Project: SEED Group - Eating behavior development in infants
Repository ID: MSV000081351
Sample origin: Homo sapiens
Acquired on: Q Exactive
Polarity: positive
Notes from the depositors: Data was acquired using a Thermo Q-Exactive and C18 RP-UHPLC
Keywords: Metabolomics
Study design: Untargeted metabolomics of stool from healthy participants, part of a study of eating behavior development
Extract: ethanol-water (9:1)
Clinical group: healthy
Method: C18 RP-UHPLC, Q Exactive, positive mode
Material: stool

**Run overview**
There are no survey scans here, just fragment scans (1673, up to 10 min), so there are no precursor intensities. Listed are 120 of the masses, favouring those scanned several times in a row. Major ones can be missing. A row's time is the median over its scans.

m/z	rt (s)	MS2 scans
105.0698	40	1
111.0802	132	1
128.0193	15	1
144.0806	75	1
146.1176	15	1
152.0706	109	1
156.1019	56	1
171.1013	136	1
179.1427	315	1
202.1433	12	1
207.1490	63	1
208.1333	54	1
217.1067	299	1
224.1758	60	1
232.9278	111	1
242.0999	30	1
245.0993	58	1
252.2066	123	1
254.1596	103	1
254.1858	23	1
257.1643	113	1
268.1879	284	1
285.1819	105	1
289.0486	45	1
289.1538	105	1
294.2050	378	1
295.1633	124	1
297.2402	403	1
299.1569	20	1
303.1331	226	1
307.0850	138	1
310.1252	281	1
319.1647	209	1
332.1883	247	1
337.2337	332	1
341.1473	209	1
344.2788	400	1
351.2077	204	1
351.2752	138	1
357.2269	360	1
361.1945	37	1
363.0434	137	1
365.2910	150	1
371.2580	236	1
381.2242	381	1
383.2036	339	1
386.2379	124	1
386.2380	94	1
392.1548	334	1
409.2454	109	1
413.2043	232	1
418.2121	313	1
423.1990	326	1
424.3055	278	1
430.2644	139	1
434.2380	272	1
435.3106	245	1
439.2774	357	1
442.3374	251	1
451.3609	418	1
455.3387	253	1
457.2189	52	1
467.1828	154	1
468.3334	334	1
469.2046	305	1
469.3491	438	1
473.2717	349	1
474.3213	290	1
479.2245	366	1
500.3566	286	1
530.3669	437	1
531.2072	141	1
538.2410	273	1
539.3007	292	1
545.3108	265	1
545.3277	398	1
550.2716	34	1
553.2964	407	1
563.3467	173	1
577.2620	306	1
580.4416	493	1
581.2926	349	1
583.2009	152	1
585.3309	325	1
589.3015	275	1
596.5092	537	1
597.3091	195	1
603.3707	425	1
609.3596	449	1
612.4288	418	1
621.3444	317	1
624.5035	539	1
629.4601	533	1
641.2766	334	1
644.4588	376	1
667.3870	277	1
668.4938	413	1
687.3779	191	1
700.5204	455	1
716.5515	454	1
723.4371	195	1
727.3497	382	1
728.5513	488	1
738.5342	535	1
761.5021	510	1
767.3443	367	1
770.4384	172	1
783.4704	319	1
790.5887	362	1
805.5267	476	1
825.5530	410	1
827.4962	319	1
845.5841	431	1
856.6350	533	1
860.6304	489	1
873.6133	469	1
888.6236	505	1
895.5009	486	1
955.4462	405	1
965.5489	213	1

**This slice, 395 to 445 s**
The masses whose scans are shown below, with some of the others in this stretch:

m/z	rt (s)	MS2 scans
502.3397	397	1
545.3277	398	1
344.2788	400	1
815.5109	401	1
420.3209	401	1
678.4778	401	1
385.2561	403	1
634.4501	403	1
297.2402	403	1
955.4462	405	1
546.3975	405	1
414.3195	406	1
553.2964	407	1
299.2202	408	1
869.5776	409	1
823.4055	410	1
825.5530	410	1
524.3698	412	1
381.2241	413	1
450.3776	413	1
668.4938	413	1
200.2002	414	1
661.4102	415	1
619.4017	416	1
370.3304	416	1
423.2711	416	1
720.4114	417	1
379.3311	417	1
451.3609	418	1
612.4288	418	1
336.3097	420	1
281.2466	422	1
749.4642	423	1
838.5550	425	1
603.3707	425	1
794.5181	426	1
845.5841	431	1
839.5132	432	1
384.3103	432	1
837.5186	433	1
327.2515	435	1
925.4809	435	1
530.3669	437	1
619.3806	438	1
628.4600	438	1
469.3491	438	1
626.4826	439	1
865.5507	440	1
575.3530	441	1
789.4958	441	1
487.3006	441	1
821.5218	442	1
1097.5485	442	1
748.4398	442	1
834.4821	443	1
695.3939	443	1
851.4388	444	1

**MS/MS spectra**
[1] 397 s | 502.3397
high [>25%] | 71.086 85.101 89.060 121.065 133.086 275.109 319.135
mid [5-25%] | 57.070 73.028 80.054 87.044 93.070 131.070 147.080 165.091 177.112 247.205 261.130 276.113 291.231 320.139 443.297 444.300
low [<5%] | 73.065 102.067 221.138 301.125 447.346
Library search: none. No formula scored well. Small ions: 93.070 C7H9+, 89.060 C4H9O2+, 87.044 C4H7O2+, 85.101 C6H13+, 73.028 C3H5O2+, 71.086 C5H11+, 57.070 C4H9+. Commonly read as 89.060 (polyethylene glycol unit), though other structures fit.

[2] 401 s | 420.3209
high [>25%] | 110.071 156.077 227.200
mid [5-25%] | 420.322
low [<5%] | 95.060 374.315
A weak lead: FA 18:1 amide of histidine, C24H41N3O3, [M+H]+. Confidence 0.54.
Peak formulas, by exact mass: 420.322 C24H42N3O3+ (precursor); 227.200 C14H27O2+ loss of C10H15N3O; 156.077 C6H10N3O2+; 110.071 C5H8N3+

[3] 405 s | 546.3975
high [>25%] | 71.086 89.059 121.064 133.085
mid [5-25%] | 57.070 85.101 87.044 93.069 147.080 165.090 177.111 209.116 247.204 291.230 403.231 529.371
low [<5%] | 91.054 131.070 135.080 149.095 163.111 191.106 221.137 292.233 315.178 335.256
[M+NH4]+ of C29H52O8; a weak lead is CCCCCCCCCc1ccc(OCCOCCOCCOCCOCCOCCOCCO)cc1 or something close to it. Confidence 0.52. Likely class: Benzene and substituted derivatives.
Peak formulas, by exact mass: 529.371 C29H53O8+ loss of NH3; 403.231 C20H35O8+ loss of C9H21N; 247.204 C17H27O+; 209.116 C12H17O3+; 165.090 C10H13O2+; 149.095 C10H13O+; 147.080 C10H11O+; 121.064 C8H9O+; 93.069 C7H9+; 87.044 C4H7O2+; 85.101 C6H13+; 71.086 C5H11+; 57.070 C4H9+
Chance of each structure for C29H52O8 [M+NH4]+: CCCCCCCCCc1ccc(OCCOCCOCCOCCOCCOCCOCCO)cc1 0.22; CCCCCCC(C)(C)c1ccc(OCCOCCOCCOCCOCCOCCOCCO)cc1 0.18; other 0.60

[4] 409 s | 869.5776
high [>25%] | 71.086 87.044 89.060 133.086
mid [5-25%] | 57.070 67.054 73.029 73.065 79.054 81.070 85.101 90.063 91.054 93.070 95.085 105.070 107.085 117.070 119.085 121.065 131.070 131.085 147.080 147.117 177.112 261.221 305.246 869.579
Tentative composition C44H85O16+. This ion alone may not settle the call. Confidence 0.53.
Peak formulas, by exact mass: 869.579 C44H85O16+ (precursor); 305.246 C20H33O2+; 261.221 C18H29O+; 177.112 C8H17O4+; 147.117 C11H15+; 147.080 C10H11O+; 131.085 C10H11+; 131.070 C6H11O3+; 121.065 C8H9O+; 119.085 C9H11+; 117.070 C9H9+; 107.085 C8H11+; 105.070 C8H9+; 95.085 C7H11+; 93.070 C7H9+; 91.054 C7H7+; 89.060 C4H9O2+; 87.044 C4H7O2+; 85.101 C6H13+; 81.070 C6H9+; 79.054 C6H7+; 73.065 C4H9O+; 73.029 C3H5O2+; 71.086 C5H11+; 67.054 C5H7+; 57.070 C4H9+

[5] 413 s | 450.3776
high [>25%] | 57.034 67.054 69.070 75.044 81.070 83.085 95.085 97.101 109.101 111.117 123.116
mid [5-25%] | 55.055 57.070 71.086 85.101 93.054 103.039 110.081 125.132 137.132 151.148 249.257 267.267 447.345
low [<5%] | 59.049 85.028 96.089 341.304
Ion C24H52NO6+, likely [M+NH4]+ of C24H48O6; structure open. Confidence 0.97. Likely class: Fatty Acyls.
Peak formulas, by exact mass: 151.148 C11H19+; 137.132 C10H17+; 125.132 C9H17+; 123.116 C9H15+; 111.117 C8H15+; 109.101 C8H13+; 103.039 C4H7O3+; 97.101 C7H13+; 95.085 C7H11+; 93.054 C3H9O3+; 85.101 C6H13+; 83.085 C6H11+; 81.070 C6H9+; 75.044 C3H7O2+; 71.086 C5H11+; 69.070 C5H9+; 67.054 C5H7+; 57.070 C4H9+; 57.034 C3H5O+; 55.055 C4H7+

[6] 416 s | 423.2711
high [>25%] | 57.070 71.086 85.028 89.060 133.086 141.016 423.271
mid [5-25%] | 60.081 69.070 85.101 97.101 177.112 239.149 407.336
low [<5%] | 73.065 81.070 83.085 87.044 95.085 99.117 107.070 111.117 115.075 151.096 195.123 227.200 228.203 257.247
Ion C22H40NaO6+, likely [M+Na]+ of C22H40O6; structure open. Confidence 0.98.
Peak formulas, by exact mass: 423.271 C22H40NaO6+ (precursor); 239.149 C10H23O6+ loss of C12H17Na; 227.200 C14H27O2+ loss of C8H13NaO4; 141.016 C4H6NaO4+; 97.101 C7H13+; 85.101 C6H13+; 85.028 C4H5O2+; 71.086 C5H11+; 69.070 C5H9+; 57.070 C4H9+

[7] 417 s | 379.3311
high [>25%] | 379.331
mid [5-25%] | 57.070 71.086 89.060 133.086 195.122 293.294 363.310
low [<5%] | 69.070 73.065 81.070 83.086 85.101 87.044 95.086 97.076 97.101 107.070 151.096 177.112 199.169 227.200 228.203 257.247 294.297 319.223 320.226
Tentative composition C23H43N2O2+. Confidence 0.68.
Peak formulas, by exact mass: 379.331 C23H43N2O2+ (precursor); 293.294 C19H37N2+ loss of C4H6O2; 97.076 C5H9N2+; 87.044 C4H7O2+; 85.101 C6H13+; 73.065 C4H9O+; 71.086 C5H11+; 57.070 C4H9+

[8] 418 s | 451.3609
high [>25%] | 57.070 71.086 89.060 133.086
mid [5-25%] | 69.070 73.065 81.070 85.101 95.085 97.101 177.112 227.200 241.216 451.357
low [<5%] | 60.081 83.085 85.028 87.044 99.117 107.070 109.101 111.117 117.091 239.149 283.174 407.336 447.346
[M+H]+ of C24H50O7; a weak lead is Hexaethylene glycol monododecyl ether, CCCCCCCCCCCCOCCOCCOCCOCCOCCOCCO or something close to it. Confidence 0.54. Likely class: Organooxygen compounds.
Peak formulas, by exact mass: 241.216 C15H29O2+; 227.200 C14H27O2+; 97.101 C7H13+; 95.085 C7H11+; 87.044 C4H7O2+; 85.101 C6H13+; 85.028 C4H5O2+; 81.070 C6H9+; 73.065 C4H9O+; 71.086 C5H11+; 69.070 C5H9+; 57.070 C4H9+

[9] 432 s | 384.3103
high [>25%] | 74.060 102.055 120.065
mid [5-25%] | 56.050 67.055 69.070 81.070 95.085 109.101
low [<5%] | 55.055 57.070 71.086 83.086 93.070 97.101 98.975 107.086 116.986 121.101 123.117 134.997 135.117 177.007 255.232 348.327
The ion is C22H42NO4+. Confidence 1.00.
Peak formulas, by exact mass: 121.101 C9H13+; 120.065 C4H10NO3+; 109.101 C8H13+; 102.055 C4H8NO2+; 95.085 C7H11+; 81.070 C6H9+; 74.060 C3H8NO+; 71.086 C5H11+; 69.070 C5H9+; 67.055 C5H7+; 57.070 C4H9+; 56.050 C3H6N+

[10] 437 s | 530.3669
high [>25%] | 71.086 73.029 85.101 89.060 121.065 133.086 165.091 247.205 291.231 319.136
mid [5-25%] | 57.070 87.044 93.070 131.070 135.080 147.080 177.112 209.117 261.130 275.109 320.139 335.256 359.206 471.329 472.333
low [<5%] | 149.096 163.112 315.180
Ion C28H52NO8+, likely [M+NH4]+ of C28H48O8; structure open. Confidence 0.83.
Peak formulas, by exact mass: 359.206 C18H31O7+ loss of C10H21NO; 315.180 C16H27O6+; 291.231 C19H31O2+; 247.205 C17H27O+; 209.117 C12H17O3+; 165.091 C10H13O2+; 163.112 C11H15O+; 149.096 C10H13O+; 147.080 C10H11O+; 135.080 C9H11O+; 131.070 C6H11O3+; 121.065 C8H9O+; 93.070 C7H9+; 87.044 C4H7O2+; 85.101 C6H13+; 73.029 C3H5O2+; 71.086 C5H11+; 57.070 C4H9+

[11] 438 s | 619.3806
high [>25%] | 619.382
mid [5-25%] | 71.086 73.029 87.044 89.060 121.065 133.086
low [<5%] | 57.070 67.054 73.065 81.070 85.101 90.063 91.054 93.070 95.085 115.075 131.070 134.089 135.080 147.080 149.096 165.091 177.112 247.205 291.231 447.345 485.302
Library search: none. Formula candidates: C33H56NaO9+, score 0.21. Small ions: 121.065 C8H9O+, 95.085 C7H11+, 93.070 C7H9+, 91.054 C7H7+, 89.060 C4H9O2+, 87.044 C4H7O2+, 85.101 C6H13+, 81.070 C6H9+, 73.065 C4H9O+, 73.029 C3H5O2+, 71.086 C5H11+, 57.070 C4H9+. Commonly read as 89.060 (polyethylene glycol unit), though other structures fit.

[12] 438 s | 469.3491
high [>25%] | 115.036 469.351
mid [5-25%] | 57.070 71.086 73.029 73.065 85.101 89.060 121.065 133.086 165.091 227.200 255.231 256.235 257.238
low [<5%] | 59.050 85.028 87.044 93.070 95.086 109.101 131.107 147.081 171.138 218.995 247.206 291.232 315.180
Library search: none. No formula scored well. Small ions: 171.138 C10H19O2+, 131.107 C7H15O2+, 121.065 C8H9O+, 109.101 C8H13+, 95.086 C7H11+, 93.070 C7H9+, 89.060 C4H9O2+, 87.044 C4H7O2+, 85.101 C6H13+, 85.028 C4H5O2+, 73.065 C4H9O+, 73.029 C3H5O2+, 71.086 C5H11+, 59.050 C3H7O+, 57.070 C4H9+. Commonly read as 89.060 (polyethylene glycol unit), though other structures fit.

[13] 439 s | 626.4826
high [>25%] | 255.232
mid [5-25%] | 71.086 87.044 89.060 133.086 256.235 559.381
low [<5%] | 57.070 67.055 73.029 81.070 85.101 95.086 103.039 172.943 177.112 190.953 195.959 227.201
Tentative composition C32H68NO10+. The call may need more than this one scan. Confidence 0.54.
Peak formulas, by exact mass: 255.232 C16H31O2+; 89.060 C4H9O2+; 87.044 C4H7O2+; 71.086 C5H11+; 57.070 C4H9+

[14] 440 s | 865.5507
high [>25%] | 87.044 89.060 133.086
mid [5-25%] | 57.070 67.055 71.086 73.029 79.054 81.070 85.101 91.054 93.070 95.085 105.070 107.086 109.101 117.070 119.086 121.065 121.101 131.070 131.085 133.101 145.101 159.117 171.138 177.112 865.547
Ion C42H82NaO16+, likely [M+Na]+ of C42H82O16; structure open. This ion alone may not settle the call. Confidence 0.83.
Peak formulas, by exact mass: 865.547 C42H82NaO16+ (precursor); 177.112 C8H17O4+; 171.138 C10H19O2+; 159.117 C12H15+; 145.101 C11H13+; 131.085 C10H11+; 131.070 C6H11O3+; 121.101 C9H13+; 121.065 C8H9O+; 119.086 C9H11+; 117.070 C9H9+; 109.101 C8H13+; 107.086 C8H11+; 105.070 C8H9+; 95.085 C7H11+; 93.070 C7H9+; 91.054 C7H7+; 89.060 C4H9O2+; 87.044 C4H7O2+; 85.101 C6H13+; 81.070 C6H9+; 79.054 C6H7+; 73.029 C3H5O2+; 71.086 C5H11+; 67.055 C5H7+; 57.070 C4H9+

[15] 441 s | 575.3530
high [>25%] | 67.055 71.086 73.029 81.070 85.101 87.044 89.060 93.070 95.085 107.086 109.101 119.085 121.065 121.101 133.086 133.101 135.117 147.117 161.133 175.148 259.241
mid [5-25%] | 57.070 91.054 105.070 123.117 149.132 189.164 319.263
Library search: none. Formula candidates: C28H51N2O10+, score 0.37. Small ions: 161.133 C12H17+, 149.132 C11H17+, 147.117 C11H15+, 135.117 C10H15+, 123.117 C9H15+, 121.101 C9H13+, 119.085 C9H11+, 109.101 C8H13+, 107.086 C8H11+, 105.070 C8H9+, 95.085 C7H11+, 93.070 C7H9+, 91.054 C7H7+, 89.060 C4H9O2+, 87.044 C4H7O2+, 85.101 C6H13+, 81.070 C6H9+, 73.029 C3H5O2+, 71.086 C5H11+, 67.055 C5H7+, 57.070 C4H9+. Commonly read as 91.054 (benzyl or tropylium), 89.060 (polyethylene glycol unit), though other structures fit.

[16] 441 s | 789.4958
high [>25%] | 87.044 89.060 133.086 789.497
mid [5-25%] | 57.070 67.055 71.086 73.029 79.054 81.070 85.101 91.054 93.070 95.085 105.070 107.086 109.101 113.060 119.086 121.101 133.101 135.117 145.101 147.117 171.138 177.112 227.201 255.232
Ion C39H74NaO14+, likely [M+Na]+ of C39H74O14; structure open. This ion alone may not settle the call. Confidence 0.83.
Peak formulas, by exact mass: 789.497 C39H74NaO14+ (precursor); 255.232 C16H31O2+; 227.201 C14H27O2+; 177.112 C8H17O4+; 171.138 C10H19O2+; 147.117 C11H15+; 145.101 C11H13+; 135.117 C10H15+; 121.101 C9H13+; 119.086 C9H11+; 113.060 C6H9O2+; 109.101 C8H13+; 107.086 C8H11+; 105.070 C8H9+; 95.085 C7H11+; 93.070 C7H9+; 91.054 C7H7+; 89.060 C4H9O2+; 87.044 C4H7O2+; 85.101 C6H13+; 81.070 C6H9+; 79.054 C6H7+; 73.029 C3H5O2+; 71.086 C5H11+; 67.055 C5H7+; 57.070 C4H9+

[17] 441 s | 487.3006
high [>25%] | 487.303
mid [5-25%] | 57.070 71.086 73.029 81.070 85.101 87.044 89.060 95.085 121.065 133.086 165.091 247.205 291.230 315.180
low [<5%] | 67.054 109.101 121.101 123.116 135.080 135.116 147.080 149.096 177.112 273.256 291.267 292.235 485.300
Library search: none. Formula candidates: C24H43N2O8+, score 0.36. Small ions: 135.116 C10H15+, 123.116 C9H15+, 121.101 C9H13+, 121.065 C8H9O+, 109.101 C8H13+, 95.085 C7H11+, 89.060 C4H9O2+, 87.044 C4H7O2+, 85.101 C6H13+, 81.070 C6H9+, 73.029 C3H5O2+, 71.086 C5H11+, 67.054 C5H7+, 57.070 C4H9+. Commonly read as 89.060 (polyethylene glycol unit), though other structures fit.

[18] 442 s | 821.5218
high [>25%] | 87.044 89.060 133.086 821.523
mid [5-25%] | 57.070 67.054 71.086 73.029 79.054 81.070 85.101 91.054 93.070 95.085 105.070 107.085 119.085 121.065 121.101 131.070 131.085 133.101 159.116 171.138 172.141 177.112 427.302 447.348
[M+Na]+ of C40H78O15; a weak lead is CCCCCCCC(=O)OCCOCCOCCOCCOCCOCCOCCOCCOCCOCCOCCOCCOC(=O)CCCCCCC or something close to it. This ion alone may not settle the call. Confidence 0.51.
Peak formulas, by exact mass: 821.523 C40H78NaO15+ (precursor); 447.348 C28H47O4+; 427.302 C22H44NaO6+; 177.112 C8H17O4+; 171.138 C10H19O2+; 159.116 C12H15+; 131.085 C10H11+; 131.070 C6H11O3+; 121.101 C9H13+; 121.065 C8H9O+; 119.085 C9H11+; 107.085 C8H11+; 105.070 C8H9+; 95.085 C7H11+; 93.070 C7H9+; 91.054 C7H7+; 89.060 C4H9O2+; 87.044 C4H7O2+; 85.101 C6H13+; 81.070 C6H9+; 79.054 C6H7+; 73.029 C3H5O2+; 71.086 C5H11+; 67.054 C5H7+; 57.070 C4H9+

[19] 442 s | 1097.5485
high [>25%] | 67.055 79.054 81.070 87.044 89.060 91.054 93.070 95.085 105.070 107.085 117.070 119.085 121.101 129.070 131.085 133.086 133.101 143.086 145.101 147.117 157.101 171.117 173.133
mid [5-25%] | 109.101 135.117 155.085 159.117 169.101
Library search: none. No formula scored well. Small ions: 173.133 C13H17+, 171.117 C13H15+, 169.101 C13H13+, 159.117 C12H15+, 157.101 C12H13+, 155.085 C12H11+, 147.117 C11H15+, 145.101 C11H13+, 143.086 C11H11+, 135.117 C10H15+, 131.085 C10H11+, 129.070 C10H9+, 121.101 C9H13+, 119.085 C9H11+, 117.070 C9H9+, 109.101 C8H13+, 107.085 C8H11+, 105.070 C8H9+, 95.085 C7H11+, 93.070 C7H9+, 91.054 C7H7+, 89.060 C4H9O2+, 87.044 C4H7O2+, 81.070 C6H9+, 79.054 C6H7+, 67.055 C5H7+. Commonly read as 91.054 (benzyl or tropylium), 89.060 (polyethylene glycol unit), though other structures fit.

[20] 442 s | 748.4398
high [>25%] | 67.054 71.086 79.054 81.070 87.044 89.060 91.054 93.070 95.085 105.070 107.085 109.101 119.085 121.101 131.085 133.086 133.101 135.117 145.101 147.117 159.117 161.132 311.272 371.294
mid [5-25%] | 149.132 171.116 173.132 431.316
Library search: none. Formula candidates: C37H67NO12P+, score 0.40; C44H62NO9+, score 0.23. Small ions: 173.132 C13H17+, 171.116 C13H15+, 161.132 C12H17+, 159.117 C12H15+, 149.132 C11H17+, 147.117 C11H15+, 145.101 C11H13+, 135.117 C10H15+, 131.085 C10H11+, 121.101 C9H13+, 119.085 C9H11+, 109.101 C8H13+, 107.085 C8H11+, 105.070 C8H9+, 95.085 C7H11+, 93.070 C7H9+, 91.054 C7H7+, 89.060 C4H9O2+, 87.044 C4H7O2+, 81.070 C6H9+, 79.054 C6H7+, 71.086 C5H11+, 67.054 C5H7+. Commonly read as 91.054 (benzyl or tropylium), 89.060 (polyethylene glycol unit), though other structures fit.

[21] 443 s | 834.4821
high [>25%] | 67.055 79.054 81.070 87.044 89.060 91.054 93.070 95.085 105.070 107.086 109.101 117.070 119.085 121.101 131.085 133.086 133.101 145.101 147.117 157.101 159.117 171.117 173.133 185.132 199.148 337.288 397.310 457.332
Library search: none. No formula scored well. Small ions: 173.133 C13H17+, 171.117 C13H15+, 159.117 C12H15+, 157.101 C12H13+, 147.117 C11H15+, 145.101 C11H13+, 131.085 C10H11+, 121.101 C9H13+, 119.085 C9H11+, 117.070 C9H9+, 109.101 C8H13+, 107.086 C8H11+, 105.070 C8H9+, 95.085 C7H11+, 93.070 C7H9+, 91.054 C7H7+, 89.060 C4H9O2+, 87.044 C4H7O2+, 81.070 C6H9+, 79.054 C6H7+, 67.055 C5H7+. Commonly read as 91.054 (benzyl or tropylium), 89.060 (polyethylene glycol unit), though other structures fit.

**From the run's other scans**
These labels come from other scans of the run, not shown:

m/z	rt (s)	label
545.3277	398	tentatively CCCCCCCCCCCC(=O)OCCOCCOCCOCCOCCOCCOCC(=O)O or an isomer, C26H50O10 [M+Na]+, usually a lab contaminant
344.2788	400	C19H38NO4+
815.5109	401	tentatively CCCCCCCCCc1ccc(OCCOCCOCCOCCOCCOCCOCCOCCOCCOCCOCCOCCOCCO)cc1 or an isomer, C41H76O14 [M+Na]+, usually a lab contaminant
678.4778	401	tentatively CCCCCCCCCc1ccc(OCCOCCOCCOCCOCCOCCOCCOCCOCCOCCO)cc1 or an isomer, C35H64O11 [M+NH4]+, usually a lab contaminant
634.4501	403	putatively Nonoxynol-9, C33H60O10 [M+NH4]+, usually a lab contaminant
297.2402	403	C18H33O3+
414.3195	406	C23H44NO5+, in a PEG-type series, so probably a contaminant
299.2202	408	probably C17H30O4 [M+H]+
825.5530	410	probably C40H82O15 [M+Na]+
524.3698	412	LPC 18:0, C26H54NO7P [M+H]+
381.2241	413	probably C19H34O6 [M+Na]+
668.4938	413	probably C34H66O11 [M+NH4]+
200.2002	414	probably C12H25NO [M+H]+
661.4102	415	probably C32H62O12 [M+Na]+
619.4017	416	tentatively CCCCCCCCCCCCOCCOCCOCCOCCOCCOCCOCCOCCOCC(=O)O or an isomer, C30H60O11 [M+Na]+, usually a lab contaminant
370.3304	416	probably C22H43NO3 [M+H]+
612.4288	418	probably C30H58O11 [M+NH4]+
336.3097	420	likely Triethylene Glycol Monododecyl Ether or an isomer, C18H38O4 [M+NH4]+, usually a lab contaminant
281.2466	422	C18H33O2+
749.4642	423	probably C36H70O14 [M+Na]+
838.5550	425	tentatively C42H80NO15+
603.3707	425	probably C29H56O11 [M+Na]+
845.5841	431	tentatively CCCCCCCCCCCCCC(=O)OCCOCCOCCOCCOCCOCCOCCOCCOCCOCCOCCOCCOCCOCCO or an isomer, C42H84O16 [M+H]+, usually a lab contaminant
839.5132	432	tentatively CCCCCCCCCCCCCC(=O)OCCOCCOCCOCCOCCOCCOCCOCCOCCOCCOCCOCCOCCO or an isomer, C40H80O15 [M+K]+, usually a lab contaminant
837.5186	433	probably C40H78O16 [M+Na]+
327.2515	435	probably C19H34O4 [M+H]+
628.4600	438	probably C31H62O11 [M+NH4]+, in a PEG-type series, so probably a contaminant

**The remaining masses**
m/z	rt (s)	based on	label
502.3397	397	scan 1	unknown
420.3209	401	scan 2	tentatively FA 18:1 amide of histidine, C24H41N3O3 [M+H]+
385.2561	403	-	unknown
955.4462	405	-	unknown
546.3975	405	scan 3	tentatively CCCCCCCCCc1ccc(OCCOCCOCCOCCOCCOCCOCCO)cc1 or an isomer, C29H52O8 [M+NH4]+, usually a lab contaminant
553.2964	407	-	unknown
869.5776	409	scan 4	tentatively C44H85O16+
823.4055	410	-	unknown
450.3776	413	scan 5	probably C24H48O6 [M+NH4]+
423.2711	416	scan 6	probably C22H40O6 [M+Na]+
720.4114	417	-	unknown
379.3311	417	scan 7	tentatively C23H43N2O2+
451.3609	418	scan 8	tentatively Hexaethylene glycol monododecyl ether or an isomer, C24H50O7 [M+H]+, usually a lab contaminant
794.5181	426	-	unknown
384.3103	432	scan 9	C22H42NO4+
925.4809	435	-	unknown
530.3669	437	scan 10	probably C28H48O8 [M+NH4]+
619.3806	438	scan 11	unknown
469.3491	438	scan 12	unknown
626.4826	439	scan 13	tentatively C32H68NO10+
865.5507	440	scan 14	probably C42H82O16 [M+Na]+
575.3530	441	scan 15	unknown
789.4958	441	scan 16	probably C39H74O14 [M+Na]+, in a PEG-type series, so probably a contaminant
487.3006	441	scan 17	unknown
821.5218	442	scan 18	tentatively CCCCCCCC(=O)OCCOCCOCCOCCOCCOCCOCCOCCOCCOCCOCCOCCOC(=O)CCCCCCC or an isomer, C40H78O15 [M+Na]+, usually a lab contaminant
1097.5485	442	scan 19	unknown
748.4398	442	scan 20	unknown
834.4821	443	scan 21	unknown
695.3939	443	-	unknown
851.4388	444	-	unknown